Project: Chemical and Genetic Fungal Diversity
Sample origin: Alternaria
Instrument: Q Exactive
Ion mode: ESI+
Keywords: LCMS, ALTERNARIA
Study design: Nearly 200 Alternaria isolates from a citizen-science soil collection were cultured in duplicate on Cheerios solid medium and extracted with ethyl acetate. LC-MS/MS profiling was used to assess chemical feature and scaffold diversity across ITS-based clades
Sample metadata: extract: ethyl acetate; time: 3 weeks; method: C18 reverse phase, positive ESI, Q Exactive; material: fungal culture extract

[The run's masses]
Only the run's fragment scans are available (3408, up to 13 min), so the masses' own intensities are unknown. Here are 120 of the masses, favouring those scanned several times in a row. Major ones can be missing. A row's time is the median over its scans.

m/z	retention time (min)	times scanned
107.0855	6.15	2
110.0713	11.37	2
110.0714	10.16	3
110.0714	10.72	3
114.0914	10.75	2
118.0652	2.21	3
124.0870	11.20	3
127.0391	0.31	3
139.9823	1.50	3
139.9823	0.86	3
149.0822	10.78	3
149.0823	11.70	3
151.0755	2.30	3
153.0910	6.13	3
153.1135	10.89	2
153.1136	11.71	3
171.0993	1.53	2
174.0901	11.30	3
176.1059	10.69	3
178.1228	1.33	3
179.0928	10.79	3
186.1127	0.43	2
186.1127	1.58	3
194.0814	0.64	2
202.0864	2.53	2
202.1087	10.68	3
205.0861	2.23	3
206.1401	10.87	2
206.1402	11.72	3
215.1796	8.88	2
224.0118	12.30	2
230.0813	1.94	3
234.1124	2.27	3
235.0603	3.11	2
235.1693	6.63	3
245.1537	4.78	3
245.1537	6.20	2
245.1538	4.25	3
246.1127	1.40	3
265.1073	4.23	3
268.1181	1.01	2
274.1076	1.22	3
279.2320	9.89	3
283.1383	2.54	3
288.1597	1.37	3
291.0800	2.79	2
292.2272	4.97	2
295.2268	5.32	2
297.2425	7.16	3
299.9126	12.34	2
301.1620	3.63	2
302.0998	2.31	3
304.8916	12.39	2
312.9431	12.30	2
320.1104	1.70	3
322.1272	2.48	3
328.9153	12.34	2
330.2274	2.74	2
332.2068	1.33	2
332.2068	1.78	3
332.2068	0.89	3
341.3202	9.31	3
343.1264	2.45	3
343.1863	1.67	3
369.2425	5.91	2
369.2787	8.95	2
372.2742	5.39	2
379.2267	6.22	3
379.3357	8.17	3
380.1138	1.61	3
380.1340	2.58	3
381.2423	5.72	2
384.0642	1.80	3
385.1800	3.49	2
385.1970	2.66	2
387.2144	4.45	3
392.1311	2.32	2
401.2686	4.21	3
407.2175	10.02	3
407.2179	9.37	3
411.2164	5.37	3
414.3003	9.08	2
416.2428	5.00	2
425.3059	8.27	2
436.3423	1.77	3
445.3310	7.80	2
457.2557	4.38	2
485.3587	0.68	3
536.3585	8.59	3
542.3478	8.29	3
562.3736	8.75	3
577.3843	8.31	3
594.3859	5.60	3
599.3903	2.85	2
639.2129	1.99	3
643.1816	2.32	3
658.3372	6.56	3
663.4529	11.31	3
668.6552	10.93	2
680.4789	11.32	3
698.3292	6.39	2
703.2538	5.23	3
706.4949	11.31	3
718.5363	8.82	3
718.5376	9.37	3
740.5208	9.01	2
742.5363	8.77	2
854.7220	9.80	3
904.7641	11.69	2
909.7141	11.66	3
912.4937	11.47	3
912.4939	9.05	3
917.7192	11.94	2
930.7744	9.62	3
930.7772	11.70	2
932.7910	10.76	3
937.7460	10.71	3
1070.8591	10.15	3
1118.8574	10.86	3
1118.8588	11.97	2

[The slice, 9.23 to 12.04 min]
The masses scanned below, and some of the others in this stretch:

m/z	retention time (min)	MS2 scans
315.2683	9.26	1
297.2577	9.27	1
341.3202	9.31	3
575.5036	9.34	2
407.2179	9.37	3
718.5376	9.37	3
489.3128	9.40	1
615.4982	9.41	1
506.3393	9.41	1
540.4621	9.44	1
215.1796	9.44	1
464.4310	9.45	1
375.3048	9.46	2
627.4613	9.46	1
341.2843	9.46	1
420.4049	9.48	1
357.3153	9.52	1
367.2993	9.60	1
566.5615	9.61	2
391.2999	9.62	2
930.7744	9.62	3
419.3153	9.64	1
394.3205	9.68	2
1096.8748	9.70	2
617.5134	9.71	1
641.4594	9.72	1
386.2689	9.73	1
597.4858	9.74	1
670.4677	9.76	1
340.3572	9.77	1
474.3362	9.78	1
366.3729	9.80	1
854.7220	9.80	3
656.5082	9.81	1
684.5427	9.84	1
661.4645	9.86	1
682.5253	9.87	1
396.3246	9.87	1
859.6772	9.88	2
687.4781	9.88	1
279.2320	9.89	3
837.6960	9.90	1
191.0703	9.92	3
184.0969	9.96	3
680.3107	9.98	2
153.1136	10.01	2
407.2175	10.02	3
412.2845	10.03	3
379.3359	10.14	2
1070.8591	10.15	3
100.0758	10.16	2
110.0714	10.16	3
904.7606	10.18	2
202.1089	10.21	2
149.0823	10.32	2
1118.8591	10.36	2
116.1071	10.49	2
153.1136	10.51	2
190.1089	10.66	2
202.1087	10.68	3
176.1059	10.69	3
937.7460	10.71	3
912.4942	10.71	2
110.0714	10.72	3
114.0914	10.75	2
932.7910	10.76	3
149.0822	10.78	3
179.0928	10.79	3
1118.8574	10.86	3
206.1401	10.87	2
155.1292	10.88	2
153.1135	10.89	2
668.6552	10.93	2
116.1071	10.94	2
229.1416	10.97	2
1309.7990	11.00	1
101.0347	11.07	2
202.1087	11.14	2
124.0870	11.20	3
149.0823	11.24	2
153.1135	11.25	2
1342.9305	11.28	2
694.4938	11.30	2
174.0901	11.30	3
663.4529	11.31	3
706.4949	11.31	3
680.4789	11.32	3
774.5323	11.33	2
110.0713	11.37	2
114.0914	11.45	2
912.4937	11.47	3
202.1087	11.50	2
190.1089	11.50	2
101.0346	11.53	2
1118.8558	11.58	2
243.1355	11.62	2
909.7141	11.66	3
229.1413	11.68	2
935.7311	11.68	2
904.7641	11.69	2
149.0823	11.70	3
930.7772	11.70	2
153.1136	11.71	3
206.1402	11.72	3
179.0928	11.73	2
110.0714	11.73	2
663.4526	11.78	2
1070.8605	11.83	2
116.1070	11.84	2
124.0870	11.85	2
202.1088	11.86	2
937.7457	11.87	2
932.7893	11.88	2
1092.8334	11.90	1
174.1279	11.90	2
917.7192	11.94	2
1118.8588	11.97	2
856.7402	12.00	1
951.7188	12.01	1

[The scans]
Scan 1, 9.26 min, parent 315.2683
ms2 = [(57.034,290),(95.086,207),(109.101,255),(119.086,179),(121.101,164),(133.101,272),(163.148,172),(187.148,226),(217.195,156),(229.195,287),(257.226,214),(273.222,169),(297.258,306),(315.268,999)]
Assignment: Ion formula C22H35O+; adduct and structure open. Confidence 0.99.
Fragment ions: 57.034 C3H5O+; 95.086 C7H11+; 109.101 C8H13+; 119.086 C9H11+; 121.101 C9H13+; 133.101 C10H13+; 163.148 C12H19+; 187.148 C14H19+; 217.195 C16H25+; 229.195 C17H25+; 257.226 C19H29+; 273.222 C19H29O+; 297.258 C22H33+; 315.268 C22H35O+ (precursor)
Chance of each structure for C22H34O [M+H]+: C=CC1(C)CC=C2C(CCC3C(C)(C(=O)CC)CCCC23C)C1 (12%); not listed (88%)

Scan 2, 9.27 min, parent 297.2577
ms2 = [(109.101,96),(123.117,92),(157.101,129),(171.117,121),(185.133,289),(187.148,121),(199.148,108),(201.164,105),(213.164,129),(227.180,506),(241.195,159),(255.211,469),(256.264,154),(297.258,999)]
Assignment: Ion formula C22H33+; adduct and structure open. Confidence 0.92.
Fragment ions: 109.101 C8H13+; 123.117 C9H15+; 157.101 C12H13+; 171.117 C13H15+; 185.133 C14H17+; 187.148 C14H19+; 199.148 C15H19+; 201.164 C15H21+; 213.164 C16H21+; 227.180 C17H23+; 241.195 C18H25+; 255.211 C19H27+; 297.258 C22H33+ (precursor)

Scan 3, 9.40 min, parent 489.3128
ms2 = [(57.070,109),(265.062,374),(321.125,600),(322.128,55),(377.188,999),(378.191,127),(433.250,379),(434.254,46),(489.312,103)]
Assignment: Ion C29H46O4P+, likely [M+H]+ of C29H45O4P; structure open. Confidence 0.96.
Fragment ions: 57.070 C4H9+; 265.062 C13H14O4P+; 321.125 C17H22O4P+; 377.188 C21H30O4P+; 433.250 C25H38O4P+; 489.312 C29H46O4P+ (precursor)

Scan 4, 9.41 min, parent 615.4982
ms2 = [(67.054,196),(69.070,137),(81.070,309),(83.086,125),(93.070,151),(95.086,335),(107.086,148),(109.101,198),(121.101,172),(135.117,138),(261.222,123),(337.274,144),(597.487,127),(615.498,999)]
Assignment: Ion formula C39H67O5+; adduct and structure open. Confidence 0.99. Class: Glycerolipids.
Fragment ions: 67.054 C5H7+; 69.070 C5H9+; 81.070 C6H9+; 83.086 C6H11+; 93.070 C7H9+; 95.086 C7H11+; 107.086 C8H11+; 109.101 C8H13+; 121.101 C9H13+; 135.117 C10H15+; 261.222 C18H29O+; 337.274 C21H37O3+; 597.487 C39H65O4+; 615.498 C39H67O5+ (precursor)

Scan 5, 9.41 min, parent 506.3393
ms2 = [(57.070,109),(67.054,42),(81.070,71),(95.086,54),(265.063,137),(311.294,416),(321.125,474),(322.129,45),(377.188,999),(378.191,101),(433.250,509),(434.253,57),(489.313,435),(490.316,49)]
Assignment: Elutes with scan 3, and together they fit one molecule, C29H45O4P, as [M+H]+ there and [M+NH4]+ here. [M+NH4]+ of C29H45O4P; best candidate, uncertain: bis(2,4-ditert-butylphenyl) methyl phosphate, COP(=O)(Oc1ccc(C(C)(C)C)cc1C(C)(C)C)Oc1ccc(C(C)(C)C)cc1C(C)(C)C. Confidence 0.61.
Fragment ions: 57.070 C4H9+; 67.054 C5H7+; 81.070 C6H9+; 95.086 C7H11+; 265.063 C13H14O4P+; 321.125 C17H22O4P+; 377.188 C21H30O4P+; 433.250 C25H38O4P+; 489.313 C29H46O4P+
Chance of each structure for C29H45O4P [M+NH4]+: bis(2,4-ditert-butylphenyl) methyl phosphate, COP(=O)(Oc1ccc(C(C)(C)C)cc1C(C)(C)C)Oc1ccc(C(C)(C)C)cc1C(C)(C)C (61%); not listed (39%)

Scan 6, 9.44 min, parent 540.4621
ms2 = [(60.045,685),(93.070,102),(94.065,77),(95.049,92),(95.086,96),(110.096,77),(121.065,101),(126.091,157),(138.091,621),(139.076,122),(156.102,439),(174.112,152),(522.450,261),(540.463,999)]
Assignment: Ion C32H62NO5+; neutral C32H61NO5, RDBE 3; structure open.
Fragment ions: 60.045 C2H6NO+; 93.070 C7H9+; 94.065 C6H8N+; 95.049 C6H7O+; 95.086 C7H11+; 110.096 C7H12N+; 121.065 C8H9O+; 126.091 C7H12NO+; 138.091 C8H12NO+; 139.076 C8H11O2+; 156.102 C8H14NO2+; 174.112 C8H16NO3+; 522.450 C32H60NO4+; 540.463 C32H62NO5+ (precursor)

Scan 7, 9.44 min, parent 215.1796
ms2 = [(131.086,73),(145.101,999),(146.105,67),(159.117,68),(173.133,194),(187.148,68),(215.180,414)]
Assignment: Ion formula C16H23+; adduct and structure open. Confidence 1.00.
Fragment ions: 131.086 C10H11+; 145.101 C11H13+; 159.117 C12H15+; 173.133 C13H17+; 187.148 C14H19+; 215.180 C16H23+ (precursor)

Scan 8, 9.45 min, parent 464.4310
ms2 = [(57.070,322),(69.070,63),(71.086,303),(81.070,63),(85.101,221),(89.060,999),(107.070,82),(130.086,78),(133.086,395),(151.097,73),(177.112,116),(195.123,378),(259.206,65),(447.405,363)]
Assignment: Ion C26H58NO5+, likely [M+NH4]+ of C26H54O5; structure open. Confidence 0.98.
Fragment ions: 57.070 C4H9+; 69.070 C5H9+; 71.086 C5H11+; 81.070 C6H9+; 85.101 C6H13+; 107.070 C4H11O3+; 151.097 C6H15O4+; 195.123 C8H19O5+; 447.405 C26H55O5+
Chance of each structure for C26H54O5 [M+NH4]+: 2-[2-[2-(2-octadecoxyethoxy)ethoxy]ethoxy]ethanol, CCCCCCCCCCCCCCCCCCOCCOCCOCCOCCO (46%); not listed (54%)

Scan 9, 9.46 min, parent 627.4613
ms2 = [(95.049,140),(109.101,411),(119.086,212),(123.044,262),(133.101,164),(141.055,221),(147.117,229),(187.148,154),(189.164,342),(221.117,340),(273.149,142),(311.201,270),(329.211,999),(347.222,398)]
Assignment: Tentative composition C39H63O6+. Confidence 0.81.
Fragment ions: 95.049 C6H7O+; 109.101 C8H13+; 119.086 C9H11+; 123.044 C7H7O2+; 133.101 C10H13+; 141.055 C7H9O3+; 147.117 C11H15+; 187.148 C14H19+; 189.164 C14H21+; 221.117 C13H17O3+; 273.149 C17H21O3+; 311.201 C21H27O2+; 329.211 C21H29O3+; 347.222 C21H31O4+

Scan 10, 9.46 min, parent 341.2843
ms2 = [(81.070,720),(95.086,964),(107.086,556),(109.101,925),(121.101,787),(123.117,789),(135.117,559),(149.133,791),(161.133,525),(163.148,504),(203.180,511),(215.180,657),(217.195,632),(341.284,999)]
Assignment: Ion formula C24H37O+; adduct and structure open. Confidence 0.99.
Fragment ions: 81.070 C6H9+; 95.086 C7H11+; 107.086 C8H11+; 109.101 C8H13+; 121.101 C9H13+; 123.117 C9H15+; 135.117 C10H15+; 149.133 C11H17+; 161.133 C12H17+; 163.148 C12H19+; 203.180 C15H23+; 215.180 C16H23+; 217.195 C16H25+; 341.284 C24H37O+ (precursor)

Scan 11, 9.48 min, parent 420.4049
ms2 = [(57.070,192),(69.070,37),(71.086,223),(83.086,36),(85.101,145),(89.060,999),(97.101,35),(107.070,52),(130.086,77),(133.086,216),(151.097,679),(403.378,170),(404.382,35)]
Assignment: Ion C24H54NO4+, likely [M+NH4]+ of C24H50O4; structure open. Confidence 0.99.
Fragment ions: 57.070 C4H9+; 71.086 C5H11+; 85.101 C6H13+; 107.070 C4H11O3+; 151.097 C6H15O4+; 403.378 C24H51O4+
Chance of each structure for C24H50O4 [M+NH4]+: 2-[2-(2-octadecoxyethoxy)ethoxy]ethanol, CCCCCCCCCCCCCCCCCCOCCOCCOCCO (46%); CC(C)CCCCCCCCCCCCCCCOCCOCCOCCO (in silico) (6%); not listed (48%)

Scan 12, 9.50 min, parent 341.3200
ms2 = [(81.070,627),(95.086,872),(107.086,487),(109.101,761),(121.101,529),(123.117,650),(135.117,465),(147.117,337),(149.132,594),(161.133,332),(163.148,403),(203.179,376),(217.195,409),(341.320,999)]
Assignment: Ion formula C25H41+; adduct and structure open. Confidence 1.00.
Fragment ions: 81.070 C6H9+; 95.086 C7H11+; 107.086 C8H11+; 109.101 C8H13+; 121.101 C9H13+; 123.117 C9H15+; 135.117 C10H15+; 147.117 C11H15+; 149.132 C11H17+; 161.133 C12H17+; 163.148 C12H19+; 203.179 C15H23+; 217.195 C16H25+; 341.320 C25H41+ (precursor)

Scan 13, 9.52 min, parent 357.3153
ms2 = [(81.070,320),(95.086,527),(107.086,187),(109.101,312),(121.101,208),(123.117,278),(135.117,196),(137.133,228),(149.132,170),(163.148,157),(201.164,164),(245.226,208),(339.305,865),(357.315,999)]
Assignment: Ion C25H41O+, likely [M+H]+ of C25H40O; structure open. Confidence 0.74.
Fragment ions: 81.070 C6H9+; 95.086 C7H11+; 107.086 C8H11+; 109.101 C8H13+; 121.101 C9H13+; 123.117 C9H15+; 135.117 C10H15+; 137.133 C10H17+; 149.132 C11H17+; 163.148 C12H19+; 201.164 C15H21+; 245.226 C18H29+; 339.305 C25H39+; 357.315 C25H41O+ (precursor)

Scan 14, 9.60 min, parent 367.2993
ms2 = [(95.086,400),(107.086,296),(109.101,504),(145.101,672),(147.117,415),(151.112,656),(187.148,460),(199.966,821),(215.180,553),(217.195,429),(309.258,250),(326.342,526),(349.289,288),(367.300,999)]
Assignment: Ion formula C26H39O+; adduct and structure open. Confidence 0.93.
Fragment ions: 95.086 C7H11+; 107.086 C8H11+; 109.101 C8H13+; 145.101 C11H13+; 147.117 C11H15+; 151.112 C10H15O+; 187.148 C14H19+; 215.180 C16H23+; 217.195 C16H25+; 309.258 C23H33+; 349.289 C26H37+; 367.300 C26H39O+ (precursor)

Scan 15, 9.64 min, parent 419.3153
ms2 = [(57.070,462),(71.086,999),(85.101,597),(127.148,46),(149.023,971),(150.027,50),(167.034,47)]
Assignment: Ion formula C26H43O4+; adduct and structure open. Confidence 1.00.
Fragment ions: 57.070 C4H9+; 71.086 C5H11+; 85.101 C6H13+; 127.148 C9H19+; 149.023 C8H5O3+; 167.034 C8H7O4+

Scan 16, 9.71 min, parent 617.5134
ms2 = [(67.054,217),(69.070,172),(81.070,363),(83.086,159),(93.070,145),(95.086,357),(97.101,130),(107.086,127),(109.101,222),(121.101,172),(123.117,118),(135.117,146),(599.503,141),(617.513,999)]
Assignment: Tentative composition C39H69O5+. Confidence 0.70.
Fragment ions: 67.054 C5H7+; 69.070 C5H9+; 81.070 C6H9+; 83.086 C6H11+; 93.070 C7H9+; 95.086 C7H11+; 97.101 C7H13+; 107.086 C8H11+; 109.101 C8H13+; 121.101 C9H13+; 123.117 C9H15+; 135.117 C10H15+; 599.503 C39H67O4+; 617.513 C39H69O5+ (precursor)

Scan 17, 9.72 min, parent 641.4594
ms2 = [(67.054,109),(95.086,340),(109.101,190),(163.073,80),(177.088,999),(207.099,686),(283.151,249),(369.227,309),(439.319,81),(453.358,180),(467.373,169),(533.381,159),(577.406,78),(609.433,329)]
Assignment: Mass differences fit CH4O to 609.433. Fragments with one fitting formula: 109.101 C8H13+, 95.086 C7H11+, 67.054 C5H7+.

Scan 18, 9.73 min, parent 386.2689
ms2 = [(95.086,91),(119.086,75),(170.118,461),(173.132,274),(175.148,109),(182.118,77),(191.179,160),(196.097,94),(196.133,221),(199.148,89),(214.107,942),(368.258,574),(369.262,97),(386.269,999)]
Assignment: Ion C24H36NO3+, likely [M+H]+ of C24H35NO3; structure open. Confidence 0.92.
Fragment ions: 95.086 C7H11+; 119.086 C9H11+; 170.118 C9H16NO2+; 173.132 C13H17+; 175.148 C13H19+; 182.118 C10H16NO2+; 191.179 C14H23+; 196.097 C10H14NO3+; 196.133 C11H18NO2+; 199.148 C15H19+; 368.258 C24H34NO2+; 386.269 C24H36NO3+ (precursor)

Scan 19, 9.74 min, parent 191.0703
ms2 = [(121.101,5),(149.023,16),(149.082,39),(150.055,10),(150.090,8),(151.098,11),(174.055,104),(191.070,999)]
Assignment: Ion formula C11H11O3+; adduct and structure open. This scan alone may not settle the call.

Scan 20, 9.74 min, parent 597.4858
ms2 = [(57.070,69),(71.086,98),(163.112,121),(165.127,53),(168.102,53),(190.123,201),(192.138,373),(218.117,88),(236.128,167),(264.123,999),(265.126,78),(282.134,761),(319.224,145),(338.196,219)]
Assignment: Fragments with one fitting formula: 163.112 C11H15O+, 71.086 C5H11+, 57.070 C4H9+.

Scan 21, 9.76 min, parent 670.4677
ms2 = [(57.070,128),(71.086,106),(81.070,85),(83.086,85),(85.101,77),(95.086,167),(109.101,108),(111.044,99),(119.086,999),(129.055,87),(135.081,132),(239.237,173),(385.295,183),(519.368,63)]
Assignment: Ion C40H64NO7+, likely [M+NH4]+ of C40H60O7; structure open. Confidence 0.79.
Fragment ions: 57.070 C4H9+; 71.086 C5H11+; 81.070 C6H9+; 83.086 C6H11+; 85.101 C6H13+; 95.086 C7H11+; 109.101 C8H13+; 111.044 C6H7O2+; 119.086 C9H11+; 129.055 C6H9O3+; 135.081 C9H11O+; 239.237 C16H31O+; 385.295 C22H41O5+; 519.368 C31H51O6+

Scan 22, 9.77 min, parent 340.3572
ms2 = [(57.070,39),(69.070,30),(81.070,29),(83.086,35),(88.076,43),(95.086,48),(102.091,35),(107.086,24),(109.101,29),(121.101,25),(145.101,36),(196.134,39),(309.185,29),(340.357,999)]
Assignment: [M+H]+ of C22H45NO; a weak lead is Docosanamide, CCCCCCCCCCCCCCCCCCCCCC(N)=O or something close to it. Confidence 0.50.
Fragment ions: 57.070 C4H9+; 69.070 C5H9+; 81.070 C6H9+; 83.086 C6H11+; 88.076 C4H10NO+; 95.086 C7H11+; 102.091 C5H12NO+; 107.086 C8H11+; 109.101 C8H13+; 121.101 C9H13+; 340.357 C22H46NO+ (precursor)
Chance of each structure for C22H45NO [M+H]+: Docosanamide, CCCCCCCCCCCCCCCCCCCCCC(N)=O (39%); not listed (61%)

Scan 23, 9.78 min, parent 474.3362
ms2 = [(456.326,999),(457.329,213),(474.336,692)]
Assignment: Tentative composition C32H44NO2+. Confidence 0.82.
Fragment ions: 456.326 C32H42NO+; 474.336 C32H44NO2+ (precursor)

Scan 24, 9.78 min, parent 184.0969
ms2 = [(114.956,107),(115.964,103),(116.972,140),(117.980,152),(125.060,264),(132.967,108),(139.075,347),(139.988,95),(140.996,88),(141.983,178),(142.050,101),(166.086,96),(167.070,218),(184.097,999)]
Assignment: Ion formula C9H14NO3+; adduct and structure open.

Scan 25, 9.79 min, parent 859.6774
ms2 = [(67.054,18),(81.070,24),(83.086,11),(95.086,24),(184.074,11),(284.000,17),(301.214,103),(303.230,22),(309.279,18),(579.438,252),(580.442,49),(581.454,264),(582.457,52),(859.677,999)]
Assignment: Tentative composition C54H92NaO6+. Confidence 0.61.
Fragment ions: 67.054 C5H7+; 81.070 C6H9+; 83.086 C6H11+; 95.086 C7H11+; 301.214 C18H30NaO2+; 303.230 C18H32NaO2+; 309.279 C20H37O2+; 579.438 C36H60NaO4+; 581.454 C36H62NaO4+; 859.677 C54H92NaO6+ (precursor)

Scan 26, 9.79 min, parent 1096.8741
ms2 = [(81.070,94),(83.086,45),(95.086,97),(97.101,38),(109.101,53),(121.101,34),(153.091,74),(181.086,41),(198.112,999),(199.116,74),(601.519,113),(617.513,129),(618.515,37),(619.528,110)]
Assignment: Fragments with one fitting formula: 109.101 C8H13+, 95.086 C7H11+, 81.070 C6H9+.

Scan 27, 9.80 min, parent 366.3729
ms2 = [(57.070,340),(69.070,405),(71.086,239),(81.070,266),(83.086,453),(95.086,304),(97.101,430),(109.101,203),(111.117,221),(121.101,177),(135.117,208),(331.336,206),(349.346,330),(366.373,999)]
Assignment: Ion C24H48NO+, likely [M+H]+ of C24H47NO; structure open. Confidence 0.95.
Fragment ions: 57.070 C4H9+; 69.070 C5H9+; 71.086 C5H11+; 81.070 C6H9+; 83.086 C6H11+; 95.086 C7H11+; 97.101 C7H13+; 109.101 C8H13+; 111.117 C8H15+; 121.101 C9H13+; 135.117 C10H15+; 331.336 C24H43+; 349.346 C24H45O+; 366.373 C24H48NO+ (precursor)

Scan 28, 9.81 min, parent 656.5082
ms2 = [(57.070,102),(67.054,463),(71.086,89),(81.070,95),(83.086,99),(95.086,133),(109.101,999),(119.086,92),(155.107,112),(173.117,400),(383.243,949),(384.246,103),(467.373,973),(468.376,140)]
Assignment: Tentative composition C37H70NO8+.
Fragment ions: 57.070 C4H9+; 67.054 C5H7+; 71.086 C5H11+; 81.070 C6H9+; 83.086 C6H11+; 95.086 C7H11+; 109.101 C8H13+; 119.086 C9H11+; 155.107 C9H15O2+; 173.117 C9H17O3+; 383.243 C21H35O6+; 467.373 C28H51O5+

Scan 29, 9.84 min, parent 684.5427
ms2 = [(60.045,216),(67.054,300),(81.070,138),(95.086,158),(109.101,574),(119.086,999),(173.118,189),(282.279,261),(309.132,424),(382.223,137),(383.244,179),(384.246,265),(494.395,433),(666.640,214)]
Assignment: Tentative composition C39H74NO8+. Confidence 0.51.
Fragment ions: 67.054 C5H7+; 81.070 C6H9+; 95.086 C7H11+; 109.101 C8H13+; 119.086 C9H11+; 173.118 C9H17O3+; 282.279 C18H36NO+; 309.132 C16H21O6+; 383.244 C21H35O6+; 494.395 C30H54O5+•

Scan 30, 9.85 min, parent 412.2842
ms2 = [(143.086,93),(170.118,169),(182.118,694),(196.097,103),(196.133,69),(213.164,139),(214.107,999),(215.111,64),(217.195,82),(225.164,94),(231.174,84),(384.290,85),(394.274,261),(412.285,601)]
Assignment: Ion formula C26H38NO3+; adduct and structure open. Confidence 0.99.
Fragment ions: 143.086 C11H11+; 170.118 C9H16NO2+; 182.118 C10H16NO2+; 196.097 C10H14NO3+; 196.133 C11H18NO2+; 213.164 C16H21+; 217.195 C16H25+; 225.164 C17H21+; 231.174 C16H23O+; 384.290 C25H38NO2+; 394.274 C26H36NO2+; 412.285 C26H38NO3+ (precursor)

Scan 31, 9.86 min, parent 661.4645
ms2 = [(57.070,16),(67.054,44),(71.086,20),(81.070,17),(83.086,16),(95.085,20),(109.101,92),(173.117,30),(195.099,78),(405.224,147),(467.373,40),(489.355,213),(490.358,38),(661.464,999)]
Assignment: Tentative composition C37H66NaO8+.
Fragment ions: 57.070 C4H9+; 67.054 C5H7+; 71.086 C5H11+; 81.070 C6H9+; 83.086 C6H11+; 95.085 C7H11+; 109.101 C8H13+; 173.117 C9H17O3+; 195.099 C9H16NaO3+; 405.224 C21H34NaO6+; 467.373 C28H51O5+; 489.355 C28H50NaO5+; 661.464 C37H66NaO8+ (precursor)

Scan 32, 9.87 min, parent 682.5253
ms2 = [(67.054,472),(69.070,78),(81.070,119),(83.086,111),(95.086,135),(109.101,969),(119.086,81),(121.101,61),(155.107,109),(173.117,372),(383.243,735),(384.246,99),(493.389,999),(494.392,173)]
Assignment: Tentative composition C39H72NO8+.
Fragment ions: 67.054 C5H7+; 69.070 C5H9+; 81.070 C6H9+; 83.086 C6H11+; 95.086 C7H11+; 109.101 C8H13+; 119.086 C9H11+; 121.101 C9H13+; 155.107 C9H15O2+; 173.117 C9H17O3+; 383.243 C21H35O6+; 493.389 C30H53O5+

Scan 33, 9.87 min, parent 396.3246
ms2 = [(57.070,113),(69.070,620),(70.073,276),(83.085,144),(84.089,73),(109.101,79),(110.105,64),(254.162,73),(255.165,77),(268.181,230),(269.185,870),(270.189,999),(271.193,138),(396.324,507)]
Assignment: Fragments with one fitting formula: 109.101 C8H13+, 83.085 C6H11+, 69.070 C5H9+, 57.070 C4H9+.

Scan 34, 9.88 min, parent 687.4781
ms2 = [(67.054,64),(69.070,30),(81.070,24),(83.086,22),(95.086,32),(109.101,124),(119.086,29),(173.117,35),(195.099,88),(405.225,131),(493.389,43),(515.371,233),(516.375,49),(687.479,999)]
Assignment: Tentative composition C39H68NaO8+.
Fragment ions: 67.054 C5H7+; 69.070 C5H9+; 81.070 C6H9+; 83.086 C6H11+; 95.086 C7H11+; 109.101 C8H13+; 119.086 C9H11+; 173.117 C9H17O3+; 195.099 C9H16NaO3+; 405.225 C21H34NaO6+; 493.389 C30H53O5+; 515.371 C30H52NaO5+; 687.479 C39H68NaO8+ (precursor)

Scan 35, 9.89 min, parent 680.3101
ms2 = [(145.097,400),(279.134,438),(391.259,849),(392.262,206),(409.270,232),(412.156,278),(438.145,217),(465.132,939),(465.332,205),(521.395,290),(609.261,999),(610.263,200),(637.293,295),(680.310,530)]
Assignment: Fragments with one fitting formula: 145.097 C6H13N2O2+.

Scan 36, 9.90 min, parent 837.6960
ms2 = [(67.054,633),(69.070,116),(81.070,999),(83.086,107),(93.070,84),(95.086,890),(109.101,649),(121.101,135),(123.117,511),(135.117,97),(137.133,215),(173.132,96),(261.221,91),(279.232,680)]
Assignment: Fragments with one fitting formula: 173.132 C13H17+, 137.133 C10H17+, 135.117 C10H15+, 123.117 C9H15+, 121.101 C9H13+, 109.101 C8H13+, 95.086 C7H11+, 93.070 C7H9+, 83.086 C6H11+, 81.070 C6H9+, 69.070 C5H9+, 67.054 C5H7+.

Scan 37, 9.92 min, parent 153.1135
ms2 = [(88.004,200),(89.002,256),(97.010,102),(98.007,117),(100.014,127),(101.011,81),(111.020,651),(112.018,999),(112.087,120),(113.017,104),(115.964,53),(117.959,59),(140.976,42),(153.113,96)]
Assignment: Ion formula C7H13N4+; adduct and structure open. This scan alone may not settle the call. Much of the strong signal is not assigned to this ion.

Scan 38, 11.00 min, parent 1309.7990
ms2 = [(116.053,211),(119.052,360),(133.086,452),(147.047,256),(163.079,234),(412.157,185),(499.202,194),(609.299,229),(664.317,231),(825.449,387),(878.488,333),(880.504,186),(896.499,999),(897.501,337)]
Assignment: Fragments with one fitting formula: 133.086 C6H13O3+. Commonly read as 133.086 (polyethylene glycol unit), though other structures fit.

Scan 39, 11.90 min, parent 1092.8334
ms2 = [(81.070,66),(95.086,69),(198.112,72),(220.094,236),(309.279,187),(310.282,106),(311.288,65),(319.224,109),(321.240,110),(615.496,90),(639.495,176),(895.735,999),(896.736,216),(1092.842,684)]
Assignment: Fragments with one fitting formula: 95.086 C7H11+, 81.070 C6H9+.

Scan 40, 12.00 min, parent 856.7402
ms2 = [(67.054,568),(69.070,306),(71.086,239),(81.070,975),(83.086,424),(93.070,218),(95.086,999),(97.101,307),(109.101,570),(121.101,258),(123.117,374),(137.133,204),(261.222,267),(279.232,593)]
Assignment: Tentative composition C54H98NO6+.
Fragment ions: 67.054 C5H7+; 69.070 C5H9+; 71.086 C5H11+; 81.070 C6H9+; 83.086 C6H11+; 93.070 C7H9+; 95.086 C7H11+; 97.101 C7H13+; 109.101 C8H13+; 121.101 C9H13+; 123.117 C9H15+; 137.133 C10H17+; 261.222 C18H29O+; 279.232 C18H31O2+

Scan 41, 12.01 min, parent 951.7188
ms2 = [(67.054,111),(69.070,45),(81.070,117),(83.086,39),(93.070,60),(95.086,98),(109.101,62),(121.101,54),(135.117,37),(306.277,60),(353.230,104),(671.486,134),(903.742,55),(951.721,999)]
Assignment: Fragments with one fitting formula: 135.117 C10H15+, 121.101 C9H13+, 109.101 C8H13+, 95.086 C7H11+, 93.070 C7H9+, 83.086 C6H11+, 81.070 C6H9+, 69.070 C5H9+, 67.054 C5H7+.

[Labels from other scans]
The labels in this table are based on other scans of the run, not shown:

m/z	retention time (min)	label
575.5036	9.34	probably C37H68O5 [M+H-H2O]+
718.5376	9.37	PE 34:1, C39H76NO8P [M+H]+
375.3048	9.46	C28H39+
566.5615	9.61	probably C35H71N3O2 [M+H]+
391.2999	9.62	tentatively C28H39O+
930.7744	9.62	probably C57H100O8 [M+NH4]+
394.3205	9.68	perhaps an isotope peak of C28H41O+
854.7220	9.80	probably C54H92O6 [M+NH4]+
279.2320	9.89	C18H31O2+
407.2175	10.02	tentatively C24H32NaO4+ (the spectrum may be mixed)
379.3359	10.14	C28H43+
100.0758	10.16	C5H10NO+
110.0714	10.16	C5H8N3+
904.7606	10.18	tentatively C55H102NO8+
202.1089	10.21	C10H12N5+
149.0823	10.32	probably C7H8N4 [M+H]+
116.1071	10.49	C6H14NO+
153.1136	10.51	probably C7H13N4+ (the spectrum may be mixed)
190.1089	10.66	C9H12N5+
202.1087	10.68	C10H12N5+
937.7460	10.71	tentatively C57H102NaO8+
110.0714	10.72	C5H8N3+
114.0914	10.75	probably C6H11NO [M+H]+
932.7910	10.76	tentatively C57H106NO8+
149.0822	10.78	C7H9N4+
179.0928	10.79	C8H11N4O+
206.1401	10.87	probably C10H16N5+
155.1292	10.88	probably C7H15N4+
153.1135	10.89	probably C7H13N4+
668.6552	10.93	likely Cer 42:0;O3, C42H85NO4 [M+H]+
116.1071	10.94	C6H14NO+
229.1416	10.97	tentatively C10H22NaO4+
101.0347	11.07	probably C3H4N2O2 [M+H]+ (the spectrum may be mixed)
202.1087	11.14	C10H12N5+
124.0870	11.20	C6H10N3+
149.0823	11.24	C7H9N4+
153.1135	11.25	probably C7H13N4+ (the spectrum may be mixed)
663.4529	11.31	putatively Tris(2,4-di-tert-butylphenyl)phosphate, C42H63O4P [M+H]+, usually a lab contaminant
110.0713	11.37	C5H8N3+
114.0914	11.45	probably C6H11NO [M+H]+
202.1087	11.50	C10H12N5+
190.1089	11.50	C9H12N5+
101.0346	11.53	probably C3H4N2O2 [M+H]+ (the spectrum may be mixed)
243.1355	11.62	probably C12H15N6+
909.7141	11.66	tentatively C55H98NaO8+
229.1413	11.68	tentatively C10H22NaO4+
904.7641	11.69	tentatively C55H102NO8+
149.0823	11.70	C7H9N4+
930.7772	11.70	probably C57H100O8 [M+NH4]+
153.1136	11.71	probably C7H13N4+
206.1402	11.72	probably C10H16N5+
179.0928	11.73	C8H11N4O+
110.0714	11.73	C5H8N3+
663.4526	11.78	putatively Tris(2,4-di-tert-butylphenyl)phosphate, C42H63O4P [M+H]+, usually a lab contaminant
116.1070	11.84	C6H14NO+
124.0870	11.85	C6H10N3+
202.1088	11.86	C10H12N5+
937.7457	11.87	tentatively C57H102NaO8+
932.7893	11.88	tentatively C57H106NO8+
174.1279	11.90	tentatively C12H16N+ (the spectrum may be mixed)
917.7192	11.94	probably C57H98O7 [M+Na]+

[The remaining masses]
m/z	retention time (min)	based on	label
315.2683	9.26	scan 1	C22H35O+
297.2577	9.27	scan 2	C22H33+
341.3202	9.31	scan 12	C25H41+
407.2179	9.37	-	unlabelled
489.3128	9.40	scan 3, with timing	probably [M+H]+ of the molecule that gives 506.3393 (tentatively bis(2,4-ditert-butylphenyl) methyl phosphate), usually a lab contaminant
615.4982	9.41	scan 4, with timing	C39H67O5+, though it may just be [M+Na]+ of the molecule that gives 575.5036 (C37H68O5)
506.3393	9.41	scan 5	tentatively bis(2,4-ditert-butylphenyl) methyl phosphate, C29H45O4P [M+NH4]+, usually a lab contaminant
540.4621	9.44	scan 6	C32H62NO5+
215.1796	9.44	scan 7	C16H23+
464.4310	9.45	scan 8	probably C26H54O5 [M+NH4]+
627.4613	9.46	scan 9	tentatively C39H63O6+
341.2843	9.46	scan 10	C24H37O+
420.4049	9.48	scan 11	probably C24H50O4 [M+NH4]+
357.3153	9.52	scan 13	probably C25H40O [M+H]+
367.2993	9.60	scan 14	C26H39O+
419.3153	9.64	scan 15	C26H43O4+
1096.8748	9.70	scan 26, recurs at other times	unlabelled (perhaps background, or a peak's tail)
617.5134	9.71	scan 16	tentatively C39H69O5+
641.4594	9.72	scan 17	unlabelled
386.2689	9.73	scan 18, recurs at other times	probably C24H35NO3 [M+H]+ (perhaps background, or a peak's tail)
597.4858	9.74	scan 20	unlabelled
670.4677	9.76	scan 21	probably C40H60O7 [M+NH4]+
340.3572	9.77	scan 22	tentatively Docosanamide or an isomer, C22H45NO [M+H]+, usually a lab contaminant
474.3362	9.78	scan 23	tentatively C32H44NO2+
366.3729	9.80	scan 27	probably C24H47NO [M+H]+
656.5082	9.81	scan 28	tentatively C37H70NO8+
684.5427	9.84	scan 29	tentatively C39H74NO8+
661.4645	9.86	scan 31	tentatively C37H66NaO8+
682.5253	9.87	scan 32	tentatively C39H72NO8+
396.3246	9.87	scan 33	unlabelled
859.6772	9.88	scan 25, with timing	probably [M+Na]+ of the molecule that gives 854.7220 (C54H92O6)
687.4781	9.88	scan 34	tentatively C39H68NaO8+
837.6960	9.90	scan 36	unlabelled
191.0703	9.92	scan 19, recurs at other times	probably C11H11O3+ (perhaps background, or a peak's tail)
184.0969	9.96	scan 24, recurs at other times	probably C9H14NO3+ (perhaps background, or a peak's tail)
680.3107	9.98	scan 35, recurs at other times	unlabelled (perhaps background, or a peak's tail)
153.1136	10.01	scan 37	probably C7H13N4+ (the spectrum may be mixed)
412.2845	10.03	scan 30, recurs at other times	C26H38NO3+ (perhaps background, or a peak's tail)
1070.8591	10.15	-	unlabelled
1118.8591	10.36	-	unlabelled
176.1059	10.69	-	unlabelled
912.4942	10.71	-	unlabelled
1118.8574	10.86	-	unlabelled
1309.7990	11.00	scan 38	unlabelled
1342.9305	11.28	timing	probably [2M+NH4]+ of the molecule that gives 663.4529 (putatively Tris(2,4-di-tert-butylphenyl)phosphate), usually a lab contaminant
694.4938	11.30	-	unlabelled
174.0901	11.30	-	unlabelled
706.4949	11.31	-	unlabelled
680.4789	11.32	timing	probably [M+NH4]+ of the molecule that gives 663.4529 (putatively Tris(2,4-di-tert-butylphenyl)phosphate), usually a lab contaminant
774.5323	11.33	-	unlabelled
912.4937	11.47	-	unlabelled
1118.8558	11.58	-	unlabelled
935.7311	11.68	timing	probably [M+Na]+ of the molecule that gives 930.7772 (C57H100O8)
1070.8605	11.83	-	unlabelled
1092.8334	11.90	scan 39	unlabelled
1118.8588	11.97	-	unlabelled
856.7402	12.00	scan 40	tentatively C54H98NO6+
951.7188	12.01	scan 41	unlabelled

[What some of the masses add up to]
- At 9.41 min, 2 masses probably come from one molecule, tentatively bis(2,4-ditert-butylphenyl) methyl phosphate (C29H45O4P), usually a lab contaminant: 506.3393 [M+NH4]+ and 489.3128 [M+H]+.
- At 9.80 min, 2 masses probably come from one molecule, C54H92O6: 854.7220 [M+NH4]+ and 859.6772 [M+Na]+.
- At 11.31 min, 3 masses probably come from one molecule, putatively Tris(2,4-di-tert-butylphenyl)phosphate (C42H63O4P), usually a lab contaminant: 663.4529 [M+H]+, 680.4789 [M+NH4]+ and 1342.9305 [2M+NH4]+.
- At 11.70 min, 2 masses probably come from one molecule, C57H100O8: 930.7772 [M+NH4]+ and 935.7311 [M+Na]+.